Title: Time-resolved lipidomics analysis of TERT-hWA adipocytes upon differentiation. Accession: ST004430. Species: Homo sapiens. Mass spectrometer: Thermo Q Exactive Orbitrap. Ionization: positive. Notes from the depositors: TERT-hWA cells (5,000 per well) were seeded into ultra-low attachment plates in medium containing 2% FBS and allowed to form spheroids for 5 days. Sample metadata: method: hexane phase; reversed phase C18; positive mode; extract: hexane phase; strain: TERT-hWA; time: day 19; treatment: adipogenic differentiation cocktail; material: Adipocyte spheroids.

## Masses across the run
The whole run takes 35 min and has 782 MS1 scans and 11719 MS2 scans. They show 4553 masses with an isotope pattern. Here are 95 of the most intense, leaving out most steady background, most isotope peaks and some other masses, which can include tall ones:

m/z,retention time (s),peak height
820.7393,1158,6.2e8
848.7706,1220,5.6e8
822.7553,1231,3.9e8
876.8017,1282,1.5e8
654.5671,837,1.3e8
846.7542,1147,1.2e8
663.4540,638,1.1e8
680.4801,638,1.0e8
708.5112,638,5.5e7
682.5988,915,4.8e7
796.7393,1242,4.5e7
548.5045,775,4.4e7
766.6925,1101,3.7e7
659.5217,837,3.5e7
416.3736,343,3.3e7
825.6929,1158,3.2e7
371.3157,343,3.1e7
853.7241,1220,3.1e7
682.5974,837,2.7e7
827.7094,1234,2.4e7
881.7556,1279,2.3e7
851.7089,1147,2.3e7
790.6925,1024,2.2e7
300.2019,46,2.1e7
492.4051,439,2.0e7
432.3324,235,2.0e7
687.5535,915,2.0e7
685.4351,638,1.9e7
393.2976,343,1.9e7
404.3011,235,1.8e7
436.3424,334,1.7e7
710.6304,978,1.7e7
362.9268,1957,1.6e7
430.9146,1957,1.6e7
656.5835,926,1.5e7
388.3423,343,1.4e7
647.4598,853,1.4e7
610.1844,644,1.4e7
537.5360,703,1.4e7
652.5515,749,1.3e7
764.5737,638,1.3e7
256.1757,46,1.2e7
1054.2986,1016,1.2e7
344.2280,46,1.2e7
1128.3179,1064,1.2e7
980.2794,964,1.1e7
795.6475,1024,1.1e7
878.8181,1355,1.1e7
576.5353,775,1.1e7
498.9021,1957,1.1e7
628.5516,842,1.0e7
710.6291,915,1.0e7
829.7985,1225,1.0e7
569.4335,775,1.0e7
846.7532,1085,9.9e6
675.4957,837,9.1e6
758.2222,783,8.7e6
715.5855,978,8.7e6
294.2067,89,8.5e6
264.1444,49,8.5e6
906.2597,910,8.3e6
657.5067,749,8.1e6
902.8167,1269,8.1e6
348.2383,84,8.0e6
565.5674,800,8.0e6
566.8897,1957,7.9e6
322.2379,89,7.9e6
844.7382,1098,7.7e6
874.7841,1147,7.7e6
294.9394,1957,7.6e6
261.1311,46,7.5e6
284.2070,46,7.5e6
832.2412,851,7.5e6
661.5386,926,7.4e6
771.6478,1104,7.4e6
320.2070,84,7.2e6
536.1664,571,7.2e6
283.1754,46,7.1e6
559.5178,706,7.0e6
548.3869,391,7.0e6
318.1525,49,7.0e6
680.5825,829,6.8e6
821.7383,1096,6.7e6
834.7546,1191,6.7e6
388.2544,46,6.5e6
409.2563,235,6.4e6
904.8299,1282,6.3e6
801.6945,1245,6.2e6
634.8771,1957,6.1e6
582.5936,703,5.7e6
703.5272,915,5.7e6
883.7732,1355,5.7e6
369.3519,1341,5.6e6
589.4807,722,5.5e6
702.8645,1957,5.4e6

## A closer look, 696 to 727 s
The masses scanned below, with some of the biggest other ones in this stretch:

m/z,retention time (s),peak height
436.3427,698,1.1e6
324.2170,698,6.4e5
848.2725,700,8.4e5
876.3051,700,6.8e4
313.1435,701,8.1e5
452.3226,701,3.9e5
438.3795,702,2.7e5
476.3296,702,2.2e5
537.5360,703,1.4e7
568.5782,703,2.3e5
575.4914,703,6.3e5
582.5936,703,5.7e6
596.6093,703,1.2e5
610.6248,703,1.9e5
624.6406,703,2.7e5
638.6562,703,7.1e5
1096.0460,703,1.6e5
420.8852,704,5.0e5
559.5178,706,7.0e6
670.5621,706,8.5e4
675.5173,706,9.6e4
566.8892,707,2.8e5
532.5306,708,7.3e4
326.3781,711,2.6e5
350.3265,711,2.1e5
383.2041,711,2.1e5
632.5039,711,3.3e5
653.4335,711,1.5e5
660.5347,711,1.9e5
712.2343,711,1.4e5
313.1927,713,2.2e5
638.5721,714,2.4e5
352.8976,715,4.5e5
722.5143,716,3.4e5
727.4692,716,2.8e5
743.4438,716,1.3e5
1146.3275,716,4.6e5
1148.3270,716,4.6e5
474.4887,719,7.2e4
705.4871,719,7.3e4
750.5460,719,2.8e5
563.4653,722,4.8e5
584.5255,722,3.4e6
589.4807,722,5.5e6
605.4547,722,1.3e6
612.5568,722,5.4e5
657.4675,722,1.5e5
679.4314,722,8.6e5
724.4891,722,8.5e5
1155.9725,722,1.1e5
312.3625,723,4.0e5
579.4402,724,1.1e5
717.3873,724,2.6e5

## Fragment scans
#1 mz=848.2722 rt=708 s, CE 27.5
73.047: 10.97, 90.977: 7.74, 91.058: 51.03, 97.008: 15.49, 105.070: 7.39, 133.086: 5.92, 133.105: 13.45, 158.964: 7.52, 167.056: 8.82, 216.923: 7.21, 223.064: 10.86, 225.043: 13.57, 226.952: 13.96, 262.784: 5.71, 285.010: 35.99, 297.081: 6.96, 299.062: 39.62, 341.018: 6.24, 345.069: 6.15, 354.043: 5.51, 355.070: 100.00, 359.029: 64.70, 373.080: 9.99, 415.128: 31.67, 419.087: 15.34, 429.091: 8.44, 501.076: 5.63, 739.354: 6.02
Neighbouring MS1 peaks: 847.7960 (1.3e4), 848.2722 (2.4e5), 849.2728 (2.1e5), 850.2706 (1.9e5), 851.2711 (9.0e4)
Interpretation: Reads as siloxane background ion. (p = 0.95)

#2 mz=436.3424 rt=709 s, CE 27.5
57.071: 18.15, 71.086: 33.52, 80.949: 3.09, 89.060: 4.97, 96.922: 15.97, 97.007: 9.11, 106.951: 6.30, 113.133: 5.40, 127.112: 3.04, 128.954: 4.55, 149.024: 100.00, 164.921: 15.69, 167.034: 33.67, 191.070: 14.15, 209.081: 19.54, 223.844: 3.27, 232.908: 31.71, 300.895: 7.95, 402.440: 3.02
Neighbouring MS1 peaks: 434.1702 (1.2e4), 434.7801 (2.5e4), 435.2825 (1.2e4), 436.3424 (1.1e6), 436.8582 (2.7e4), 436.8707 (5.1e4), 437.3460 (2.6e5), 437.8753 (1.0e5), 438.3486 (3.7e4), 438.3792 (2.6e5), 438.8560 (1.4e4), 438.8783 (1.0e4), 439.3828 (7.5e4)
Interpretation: Tentatively Diisononyl phthalate, CC(C)CCCCCCOC(=O)c1ccccc1C(=O)OCCCCCCC(C)C or a related isomer (C26H42O4, [M+NH4]+). (p = 0.66). Class: Benzene and substituted derivatives.
Ranked candidates for C26H42O4 [M+NH4]+: Diisononyl phthalate, CC(C)CCCCCCOC(=O)c1ccccc1C(=O)OCCCCCCC(C)C, p=0.26 | 3-O-pentadecyl 1-O-propyl benzene-1,3-dicarboxylate, CCCCCCCCCCCCCCCOC(=O)c1cccc(C(=O)OCCC)c1, p=0.03 | Dinonyl phthalate, CCCCCCCCCOC(=O)c1ccccc1C(=O)OCCCCCCCCC, p=0.03 | Octyl decyl phthalate, CCCCCCCCCCOC(=O)c1ccccc1C(=O)OCCCCCCCC, p=0.03 | none of these, p=0.65
Peak assignments: 209.081 C11H13O4+ | 191.070 C11H11O3+ | 167.034 C8H7O4+ | 149.024 C8H5O3+ | 113.133 C8H17+ | 71.086 C5H11+ | 57.071 C4H9+

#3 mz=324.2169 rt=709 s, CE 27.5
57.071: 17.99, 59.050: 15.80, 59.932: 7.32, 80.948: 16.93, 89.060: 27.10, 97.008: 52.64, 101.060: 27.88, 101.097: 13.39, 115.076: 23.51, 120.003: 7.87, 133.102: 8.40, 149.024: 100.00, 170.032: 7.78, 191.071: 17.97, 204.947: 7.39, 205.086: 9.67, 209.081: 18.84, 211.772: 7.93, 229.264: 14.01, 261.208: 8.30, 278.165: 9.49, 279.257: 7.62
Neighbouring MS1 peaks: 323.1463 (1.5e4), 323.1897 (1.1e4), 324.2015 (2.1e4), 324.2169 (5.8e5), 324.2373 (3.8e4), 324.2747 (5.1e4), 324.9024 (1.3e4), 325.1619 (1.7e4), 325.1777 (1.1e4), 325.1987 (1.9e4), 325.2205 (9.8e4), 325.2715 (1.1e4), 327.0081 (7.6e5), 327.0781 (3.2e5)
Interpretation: C18H30NO4+; most likely C18H26O4 as [M+NH4]+. No structure assigned. (p = 0.71). Class: Benzene and substituted derivatives.
Ranked candidates for C18H26O4 [M+NH4]+: 2-O-heptyl 1-O-propyl benzene-1,2-dicarboxylate, CCCCCCCOC(=O)c1ccccc1C(=O)OCCC, p=0.16 | CCCOC(=O)c1ccccc1C(=O)OC(C(C)C)C(C)C, p=0.06 | 4-O-heptyl 1-O-propyl benzene-1,4-dicarboxylate, CCCCCCCOC(=O)c1ccc(C(=O)OCCC)cc1, p=0.05 | 3-O-heptyl 1-O-propyl benzene-1,3-dicarboxylate, CCCCCCCOC(=O)c1cccc(C(=O)OCCC)c1, p=0.03 | none of these, p=0.70
Peak assignments: 149.024 C8H5O3+ | 133.102 C10H13+ | 115.076 C6H11O2+ | 101.097 C6H13O+ | 101.060 C5H9O2+ | 59.050 C3H7O+ | 57.071 C4H9+

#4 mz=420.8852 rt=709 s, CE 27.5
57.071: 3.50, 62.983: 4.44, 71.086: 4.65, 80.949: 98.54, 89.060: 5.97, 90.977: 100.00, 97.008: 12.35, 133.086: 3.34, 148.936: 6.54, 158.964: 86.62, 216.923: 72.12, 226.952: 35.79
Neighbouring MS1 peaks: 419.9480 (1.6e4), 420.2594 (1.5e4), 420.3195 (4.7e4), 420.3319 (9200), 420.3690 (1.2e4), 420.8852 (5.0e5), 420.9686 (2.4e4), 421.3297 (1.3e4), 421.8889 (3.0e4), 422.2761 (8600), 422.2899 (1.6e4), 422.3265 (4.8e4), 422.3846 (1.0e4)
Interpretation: Reads as inorganic or metal-containing ion. (p = 0.80)

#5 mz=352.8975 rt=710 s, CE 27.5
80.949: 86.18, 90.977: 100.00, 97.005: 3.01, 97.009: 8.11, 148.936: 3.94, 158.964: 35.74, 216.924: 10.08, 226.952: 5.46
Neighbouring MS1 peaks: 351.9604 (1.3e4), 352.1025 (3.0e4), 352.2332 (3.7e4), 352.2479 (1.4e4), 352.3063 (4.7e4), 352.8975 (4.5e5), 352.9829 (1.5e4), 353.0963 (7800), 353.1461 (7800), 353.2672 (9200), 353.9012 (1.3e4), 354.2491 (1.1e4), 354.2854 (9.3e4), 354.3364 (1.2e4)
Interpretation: Reads as inorganic or metal-containing ion. (p = 0.80)

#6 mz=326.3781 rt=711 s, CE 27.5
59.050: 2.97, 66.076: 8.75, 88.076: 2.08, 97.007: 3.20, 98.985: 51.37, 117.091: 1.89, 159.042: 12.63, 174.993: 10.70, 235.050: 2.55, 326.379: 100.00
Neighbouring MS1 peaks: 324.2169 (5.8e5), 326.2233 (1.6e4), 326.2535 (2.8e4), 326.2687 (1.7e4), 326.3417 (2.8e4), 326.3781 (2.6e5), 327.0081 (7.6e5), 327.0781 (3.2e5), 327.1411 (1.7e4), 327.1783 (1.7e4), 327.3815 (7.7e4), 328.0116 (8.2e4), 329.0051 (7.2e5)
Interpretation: Tentative composition C22H48N+.

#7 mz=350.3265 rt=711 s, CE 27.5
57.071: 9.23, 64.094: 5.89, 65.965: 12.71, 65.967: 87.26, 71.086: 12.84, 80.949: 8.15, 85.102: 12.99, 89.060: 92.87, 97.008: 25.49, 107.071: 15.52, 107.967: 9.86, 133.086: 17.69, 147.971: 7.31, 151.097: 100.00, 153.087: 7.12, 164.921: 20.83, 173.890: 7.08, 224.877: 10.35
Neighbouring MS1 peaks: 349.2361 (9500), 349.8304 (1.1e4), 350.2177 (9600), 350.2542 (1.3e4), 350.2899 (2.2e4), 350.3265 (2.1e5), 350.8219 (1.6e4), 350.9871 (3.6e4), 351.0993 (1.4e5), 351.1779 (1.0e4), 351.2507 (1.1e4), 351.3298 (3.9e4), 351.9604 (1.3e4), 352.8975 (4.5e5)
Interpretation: Tentatively 2-[2-(2-tridecoxyethoxy)ethoxy]ethanol, CCCCCCCCCCCCCOCCOCCOCCO or a related isomer (C19H40O4, [M+NH4]+). (p = 0.59).
Peak assignments: 151.097 C6H15O4+ | 107.071 C4H11O3+ | 85.102 C6H13+ | 71.086 C5H11+ | 57.071 C4H9+

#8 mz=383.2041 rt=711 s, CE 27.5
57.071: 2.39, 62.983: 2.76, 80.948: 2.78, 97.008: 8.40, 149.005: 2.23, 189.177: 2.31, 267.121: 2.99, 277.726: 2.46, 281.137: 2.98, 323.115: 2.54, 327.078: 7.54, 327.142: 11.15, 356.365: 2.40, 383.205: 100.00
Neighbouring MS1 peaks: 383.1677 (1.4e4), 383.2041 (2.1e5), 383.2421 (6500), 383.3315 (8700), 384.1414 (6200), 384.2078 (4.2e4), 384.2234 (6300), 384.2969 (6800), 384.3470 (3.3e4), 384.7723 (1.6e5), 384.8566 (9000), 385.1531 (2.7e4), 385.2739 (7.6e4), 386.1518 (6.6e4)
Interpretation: Likely Tributyl citrate, CCCCOC(=O)CC(O)(CC(=O)OCCCC)C(=O)OCCCC (C18H32O7, [M+Na]+).

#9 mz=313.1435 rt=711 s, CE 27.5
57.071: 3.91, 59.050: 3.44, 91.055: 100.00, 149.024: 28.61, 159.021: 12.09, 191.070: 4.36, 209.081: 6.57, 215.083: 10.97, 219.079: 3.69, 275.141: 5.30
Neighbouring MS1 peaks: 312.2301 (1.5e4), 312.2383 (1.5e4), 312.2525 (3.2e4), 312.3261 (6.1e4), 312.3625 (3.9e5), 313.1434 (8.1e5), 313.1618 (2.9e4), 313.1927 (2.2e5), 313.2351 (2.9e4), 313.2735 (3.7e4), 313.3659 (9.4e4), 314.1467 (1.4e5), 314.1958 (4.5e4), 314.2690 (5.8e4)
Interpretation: [M+H]+ of C19H20O4; probably Benzyl butyl phthalate, CCCCOC(=O)c1ccccc1C(=O)OCc1ccccc1 or a near isomer. (p = 0.83). Class: Benzene and substituted derivatives.
Peak assignments: 209.081 C11H13O4+ | 191.070 C11H11O3+ | 149.024 C8H5O3+ | 91.055 C7H7+

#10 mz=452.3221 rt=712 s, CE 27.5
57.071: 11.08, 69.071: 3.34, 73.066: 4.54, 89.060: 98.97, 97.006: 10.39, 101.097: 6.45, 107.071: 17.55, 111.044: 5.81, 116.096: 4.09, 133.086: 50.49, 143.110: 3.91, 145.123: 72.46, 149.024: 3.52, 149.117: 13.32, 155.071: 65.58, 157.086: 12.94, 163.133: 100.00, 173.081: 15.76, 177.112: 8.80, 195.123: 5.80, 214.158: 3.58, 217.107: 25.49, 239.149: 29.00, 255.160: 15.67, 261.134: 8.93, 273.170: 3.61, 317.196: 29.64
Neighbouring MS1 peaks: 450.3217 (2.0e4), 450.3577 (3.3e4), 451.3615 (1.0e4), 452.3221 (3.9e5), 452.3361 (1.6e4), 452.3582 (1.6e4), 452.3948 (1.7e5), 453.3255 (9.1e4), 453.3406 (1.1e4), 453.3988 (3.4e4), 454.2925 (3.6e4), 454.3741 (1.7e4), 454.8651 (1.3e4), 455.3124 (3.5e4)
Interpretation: Likely Bis[2-(2-butoxyethoxy)ethyl] hexandioate, CCCCOCCOCCOC(=O)CCCCC(=O)OCCOCCOCCCC (C22H42O8, [M+NH4]+). (p = 0.72).
Ranked candidates for C22H42O8 [M+NH4]+: Bis[2-(2-butoxyethoxy)ethyl] hexandioate, CCCCOCCOCCOC(=O)CCCCC(=O)OCCOCCOCCCC, p=0.72 | none of these, p=0.28
Peak assignments: 239.149 C10H23O6+ | 217.107 C10H17O5+ | 195.123 C8H19O5+ | 177.112 C8H17O4+ | 173.081 C8H13O4+ | 163.133 C8H19O3+ (*OCCOCCOCCCC) | 157.086 C8H13O3+ | 155.071 C8H11O3+ | 149.117 C7H17O3+ | 145.123 C8H17O2+ (*CCOCCOCCCC) | 133.086 C6H13O3+ | 111.044 C6H7O2+ | 107.071 C4H11O3+ | 101.097 C6H13O+ (*CCOCCCC) | 89.060 C4H9O2+ | 73.066 C4H9O+ (*OCCCC) | 57.071 C4H9+ (*CCCC)

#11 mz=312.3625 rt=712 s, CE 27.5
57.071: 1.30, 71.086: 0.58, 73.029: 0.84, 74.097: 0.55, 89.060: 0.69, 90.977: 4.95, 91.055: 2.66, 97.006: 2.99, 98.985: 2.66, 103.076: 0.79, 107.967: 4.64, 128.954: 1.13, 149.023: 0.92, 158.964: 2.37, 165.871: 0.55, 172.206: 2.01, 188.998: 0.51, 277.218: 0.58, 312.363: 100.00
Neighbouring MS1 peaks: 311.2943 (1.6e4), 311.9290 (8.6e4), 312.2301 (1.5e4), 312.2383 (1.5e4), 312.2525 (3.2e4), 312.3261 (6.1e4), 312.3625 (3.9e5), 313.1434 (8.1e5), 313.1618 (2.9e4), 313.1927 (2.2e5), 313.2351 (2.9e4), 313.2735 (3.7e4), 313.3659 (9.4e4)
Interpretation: Tentative composition C21H46N+. The call may need more than this one scan.

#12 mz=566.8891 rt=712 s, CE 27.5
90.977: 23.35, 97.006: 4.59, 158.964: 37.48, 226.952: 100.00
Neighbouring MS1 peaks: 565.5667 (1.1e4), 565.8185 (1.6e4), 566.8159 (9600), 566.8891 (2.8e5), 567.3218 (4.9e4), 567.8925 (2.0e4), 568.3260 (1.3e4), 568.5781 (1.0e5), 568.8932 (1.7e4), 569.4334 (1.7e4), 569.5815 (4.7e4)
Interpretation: Reads as salt cluster ion. (p = 0.80)

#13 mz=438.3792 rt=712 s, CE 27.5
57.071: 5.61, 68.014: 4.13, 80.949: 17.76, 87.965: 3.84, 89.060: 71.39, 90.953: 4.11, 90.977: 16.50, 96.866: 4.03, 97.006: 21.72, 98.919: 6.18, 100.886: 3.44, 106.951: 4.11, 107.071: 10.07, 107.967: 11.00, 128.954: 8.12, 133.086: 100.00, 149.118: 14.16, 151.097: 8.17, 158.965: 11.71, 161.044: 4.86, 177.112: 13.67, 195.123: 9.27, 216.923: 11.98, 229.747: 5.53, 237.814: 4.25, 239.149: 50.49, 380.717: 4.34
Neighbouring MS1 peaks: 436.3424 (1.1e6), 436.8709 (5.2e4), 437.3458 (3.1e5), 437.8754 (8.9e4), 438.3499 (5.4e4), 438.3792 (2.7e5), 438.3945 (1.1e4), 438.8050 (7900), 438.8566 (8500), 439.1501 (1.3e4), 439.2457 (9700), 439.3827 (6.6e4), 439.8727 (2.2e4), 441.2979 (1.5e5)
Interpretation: C23H52NO6+; most likely C23H48O6 as [M+NH4]+. No structure assigned. (p = 0.88). Class: Organooxygen compounds.
Peak assignments: 239.149 C10H23O6+ | 195.123 C8H19O5+ | 151.097 C6H15O4+ | 149.118 C7H17O3+ | 107.071 C4H11O3+ | 57.071 C4H9+

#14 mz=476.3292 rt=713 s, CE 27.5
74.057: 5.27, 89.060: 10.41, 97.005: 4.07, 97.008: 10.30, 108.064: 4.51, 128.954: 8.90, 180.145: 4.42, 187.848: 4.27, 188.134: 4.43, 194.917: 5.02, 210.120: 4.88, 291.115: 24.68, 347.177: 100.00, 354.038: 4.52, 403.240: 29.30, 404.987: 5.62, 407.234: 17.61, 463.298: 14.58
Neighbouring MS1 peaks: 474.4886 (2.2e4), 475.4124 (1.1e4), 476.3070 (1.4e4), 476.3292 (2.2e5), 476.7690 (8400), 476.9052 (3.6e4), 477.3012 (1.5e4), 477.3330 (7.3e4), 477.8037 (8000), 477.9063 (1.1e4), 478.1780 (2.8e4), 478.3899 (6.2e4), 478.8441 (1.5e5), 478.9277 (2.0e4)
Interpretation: [M+NH4]+ of C28H43O3P; best candidate, uncertain: bis(2,4-ditert-butylphenyl) hydrogen phosphite, CC(C)(C)c1ccc(OP(O)Oc2ccc(C(C)(C)C)cc2C(C)(C)C)c(C(C)(C)C)c1. (p = 0.54). Class: Benzene and substituted derivatives.
Ranked candidates for C28H43O3P [M+NH4]+: bis(2,4-ditert-butylphenyl) hydrogen phosphite, CC(C)(C)c1ccc(OP(O)Oc2ccc(C(C)(C)C)cc2C(C)(C)C)c(C(C)(C)C)c1, p=0.54 | none of these, p=0.46
Peak assignments: 403.240 C24H36O3P+ loss of C4H11N | 347.177 C20H28O3P+ | 291.115 C16H20O3P+ | 97.005 CH6O3P+

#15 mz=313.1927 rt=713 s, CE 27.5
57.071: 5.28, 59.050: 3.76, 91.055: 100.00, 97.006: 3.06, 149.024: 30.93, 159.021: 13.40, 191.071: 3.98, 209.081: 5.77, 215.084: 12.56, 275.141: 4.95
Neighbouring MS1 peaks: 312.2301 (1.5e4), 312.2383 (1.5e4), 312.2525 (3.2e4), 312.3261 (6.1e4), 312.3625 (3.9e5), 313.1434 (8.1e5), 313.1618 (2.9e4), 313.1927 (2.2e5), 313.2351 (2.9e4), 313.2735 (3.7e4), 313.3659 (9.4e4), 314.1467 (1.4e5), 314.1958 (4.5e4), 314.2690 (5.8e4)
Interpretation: Small ions: 91.055 C7H7+. Often a marker: 91.055 (benzyl or tropylium); isomers are possible. Tentative formulas, best first: C17H30O3P+, score 0.18. The spectrum may be mixed.

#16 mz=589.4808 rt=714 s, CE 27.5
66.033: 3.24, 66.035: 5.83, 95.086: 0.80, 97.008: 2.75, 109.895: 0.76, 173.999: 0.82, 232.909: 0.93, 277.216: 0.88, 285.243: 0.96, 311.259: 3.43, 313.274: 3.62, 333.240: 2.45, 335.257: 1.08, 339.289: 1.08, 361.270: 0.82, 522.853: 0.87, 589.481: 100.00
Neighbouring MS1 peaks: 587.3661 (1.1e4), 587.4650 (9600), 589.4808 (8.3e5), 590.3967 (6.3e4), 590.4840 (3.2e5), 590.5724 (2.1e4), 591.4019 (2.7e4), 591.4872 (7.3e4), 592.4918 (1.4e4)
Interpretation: Tentative composition C35H66NaO5+.

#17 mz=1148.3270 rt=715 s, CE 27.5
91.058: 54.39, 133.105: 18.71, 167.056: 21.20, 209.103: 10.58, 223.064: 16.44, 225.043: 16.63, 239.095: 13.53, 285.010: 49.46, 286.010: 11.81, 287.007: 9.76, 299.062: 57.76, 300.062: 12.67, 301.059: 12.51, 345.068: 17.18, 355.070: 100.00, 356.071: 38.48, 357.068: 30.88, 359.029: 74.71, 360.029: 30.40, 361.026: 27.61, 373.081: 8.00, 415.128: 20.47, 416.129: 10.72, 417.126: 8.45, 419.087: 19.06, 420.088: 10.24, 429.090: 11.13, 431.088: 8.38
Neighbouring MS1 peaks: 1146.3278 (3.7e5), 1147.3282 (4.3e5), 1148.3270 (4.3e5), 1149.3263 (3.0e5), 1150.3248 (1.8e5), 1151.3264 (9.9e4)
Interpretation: Reads as siloxane background ion. (p = 0.95)

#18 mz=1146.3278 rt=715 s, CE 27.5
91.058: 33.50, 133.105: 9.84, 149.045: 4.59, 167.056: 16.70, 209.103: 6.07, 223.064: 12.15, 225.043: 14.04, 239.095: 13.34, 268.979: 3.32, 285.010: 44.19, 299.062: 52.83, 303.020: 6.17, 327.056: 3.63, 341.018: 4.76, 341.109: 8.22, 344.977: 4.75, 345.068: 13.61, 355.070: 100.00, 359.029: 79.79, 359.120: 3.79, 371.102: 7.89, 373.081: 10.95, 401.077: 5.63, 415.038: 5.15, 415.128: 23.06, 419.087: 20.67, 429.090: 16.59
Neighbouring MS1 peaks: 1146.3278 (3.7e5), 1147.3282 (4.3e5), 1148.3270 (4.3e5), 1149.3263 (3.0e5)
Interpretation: Reads as siloxane background ion. (p = 0.95)

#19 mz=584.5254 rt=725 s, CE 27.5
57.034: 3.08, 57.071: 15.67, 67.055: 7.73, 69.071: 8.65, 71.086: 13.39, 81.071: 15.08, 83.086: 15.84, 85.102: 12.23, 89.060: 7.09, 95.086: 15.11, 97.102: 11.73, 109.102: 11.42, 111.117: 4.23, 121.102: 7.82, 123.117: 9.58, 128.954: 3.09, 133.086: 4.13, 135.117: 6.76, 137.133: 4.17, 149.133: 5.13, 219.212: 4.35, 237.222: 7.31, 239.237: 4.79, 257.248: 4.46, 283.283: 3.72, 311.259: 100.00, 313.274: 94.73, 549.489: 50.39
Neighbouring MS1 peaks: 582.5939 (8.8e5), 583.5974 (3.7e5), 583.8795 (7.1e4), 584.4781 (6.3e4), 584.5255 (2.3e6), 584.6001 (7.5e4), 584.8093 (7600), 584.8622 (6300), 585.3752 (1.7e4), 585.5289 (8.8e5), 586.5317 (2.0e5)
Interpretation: Comes out with scan 16, and together they fit one molecule, C35H66O5, as [M+Na]+ there and [M+NH4]+ here. Level 3: DG 16:0_16:1 | C35H66O5 | [M+NH4]+.
Peak assignments: 549.489 C35H65O4+ loss of H2O + NH3 | 313.274 C19H37O3+ | 311.259 C19H35O3+ | 257.248 C16H33O2+ | 239.237 C16H31O+ | 237.222 C16H29O+ | 219.212 C16H27+ | 149.133 C11H17+ | 137.133 C10H17+ | 135.117 C10H15+ | 123.117 C9H15+ | 121.102 C9H13+ | 111.117 C8H15+ | 109.102 C8H13+ | 97.102 C7H13+ | 95.086 C7H11+ | 85.102 C6H13+ | 83.086 C6H11+ | 81.071 C6H9+ | 71.086 C5H11+ | 69.071 C5H9+ | 67.055 C5H7+ | 57.071 C4H9+

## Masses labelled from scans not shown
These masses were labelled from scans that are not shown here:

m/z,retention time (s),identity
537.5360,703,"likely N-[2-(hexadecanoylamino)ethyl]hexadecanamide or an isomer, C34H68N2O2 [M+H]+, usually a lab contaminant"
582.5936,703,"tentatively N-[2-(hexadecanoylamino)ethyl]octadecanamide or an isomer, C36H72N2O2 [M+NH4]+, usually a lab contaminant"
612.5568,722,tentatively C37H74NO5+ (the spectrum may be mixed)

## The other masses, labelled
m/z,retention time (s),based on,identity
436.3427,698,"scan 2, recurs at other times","tentatively Diisononyl phthalate or an isomer, C26H42O4 [M+NH4]+, usually a lab contaminant (perhaps background, or a peak's tail)"
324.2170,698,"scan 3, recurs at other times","probably C18H26O4 [M+NH4]+ (perhaps background, or a peak's tail)"
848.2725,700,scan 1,probably a siloxane background ion
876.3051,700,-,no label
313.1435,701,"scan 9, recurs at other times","likely Benzyl butyl phthalate or an isomer, C19H20O4 [M+H]+, usually a lab contaminant (perhaps background, or a peak's tail)"
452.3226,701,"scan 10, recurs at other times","likely Bis[2-(2-butoxyethoxy)ethyl] hexandioate, C22H42O8 [M+NH4]+, usually a lab contaminant (perhaps background, or a peak's tail)"
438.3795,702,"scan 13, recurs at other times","probably C23H48O6 [M+NH4]+ (perhaps background, or a peak's tail)"
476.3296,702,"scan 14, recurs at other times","tentatively bis(2,4-ditert-butylphenyl) hydrogen phosphite, C28H43O3P [M+NH4]+, usually a lab contaminant (perhaps background, or a peak's tail)"
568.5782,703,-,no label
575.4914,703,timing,"probably [M+K]+ of the molecule that gives 537.5360 (likely N-[2-(hexadecanoylamino)ethyl]hexadecanamide or an isomer), usually a lab contaminant"
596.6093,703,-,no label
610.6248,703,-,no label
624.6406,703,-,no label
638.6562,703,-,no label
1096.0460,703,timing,"probably [2M+Na]+ of the molecule that gives 537.5360 (likely N-[2-(hexadecanoylamino)ethyl]hexadecanamide or an isomer), usually a lab contaminant"
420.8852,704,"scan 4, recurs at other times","probably an inorganic or metal-containing ion (perhaps background, or a peak's tail)"
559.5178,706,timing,"probably [M+Na]+ of the molecule that gives 537.5360 (likely N-[2-(hexadecanoylamino)ethyl]hexadecanamide or an isomer), usually a lab contaminant"
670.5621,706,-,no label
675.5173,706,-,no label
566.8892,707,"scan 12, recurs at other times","probably a salt cluster ion (perhaps background, or a peak's tail)"
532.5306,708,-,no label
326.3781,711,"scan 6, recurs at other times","tentatively C22H48N+ (perhaps background, or a peak's tail)"
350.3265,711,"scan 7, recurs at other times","tentatively 2-[2-(2-tridecoxyethoxy)ethoxy]ethanol or an isomer, C19H40O4 [M+NH4]+, usually a lab contaminant (perhaps background, or a peak's tail)"
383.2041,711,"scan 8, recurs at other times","likely Tributyl citrate, C18H32O7 [M+Na]+, usually a lab contaminant (perhaps background, or a peak's tail)"
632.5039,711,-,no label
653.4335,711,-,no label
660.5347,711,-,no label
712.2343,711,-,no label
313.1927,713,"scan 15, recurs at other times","no label (perhaps background, or a peak's tail)"
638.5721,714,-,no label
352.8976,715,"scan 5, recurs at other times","probably an inorganic or metal-containing ion (perhaps background, or a peak's tail)"
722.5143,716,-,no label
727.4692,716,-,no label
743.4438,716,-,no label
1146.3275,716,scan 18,probably a siloxane background ion
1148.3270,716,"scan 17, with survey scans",probably an isotope peak of 1146.3275
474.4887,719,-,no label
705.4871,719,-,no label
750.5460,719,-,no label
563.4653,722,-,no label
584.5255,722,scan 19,"DG 16:0_16:1, C35H66O5 [M+NH4]+"
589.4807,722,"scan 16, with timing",probably [M+Na]+ of the molecule that gives 584.5255 (DG 16:0_16:1)
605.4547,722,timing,probably [M+K]+ of the molecule that gives 584.5255 (DG 16:0_16:1)
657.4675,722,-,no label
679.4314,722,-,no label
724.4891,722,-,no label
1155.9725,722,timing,probably [2M+Na]+ of the molecule that gives 584.5255 (DG 16:0_16:1)
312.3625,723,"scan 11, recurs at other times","tentatively C21H46N+ (perhaps background, or a peak's tail)"
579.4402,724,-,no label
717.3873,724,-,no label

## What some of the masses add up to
- At 703 s, 4 masses probably come from one molecule, likely N-[2-(hexadecanoylamino)ethyl]hexadecanamide or an isomer (C34H68N2O2), usually a lab contaminant: 537.5360 [M+H]+, 559.5178 [M+Na]+, 575.4914 [M+K]+ and 1096.0460 [2M+Na]+.
- At 722 s, 4 masses probably come from one molecule, DG 16:0_16:1 (C35H66O5): 584.5255 [M+NH4]+, 589.4807 [M+Na]+, 605.4547 [M+K]+ and 1155.9725 [2M+Na]+.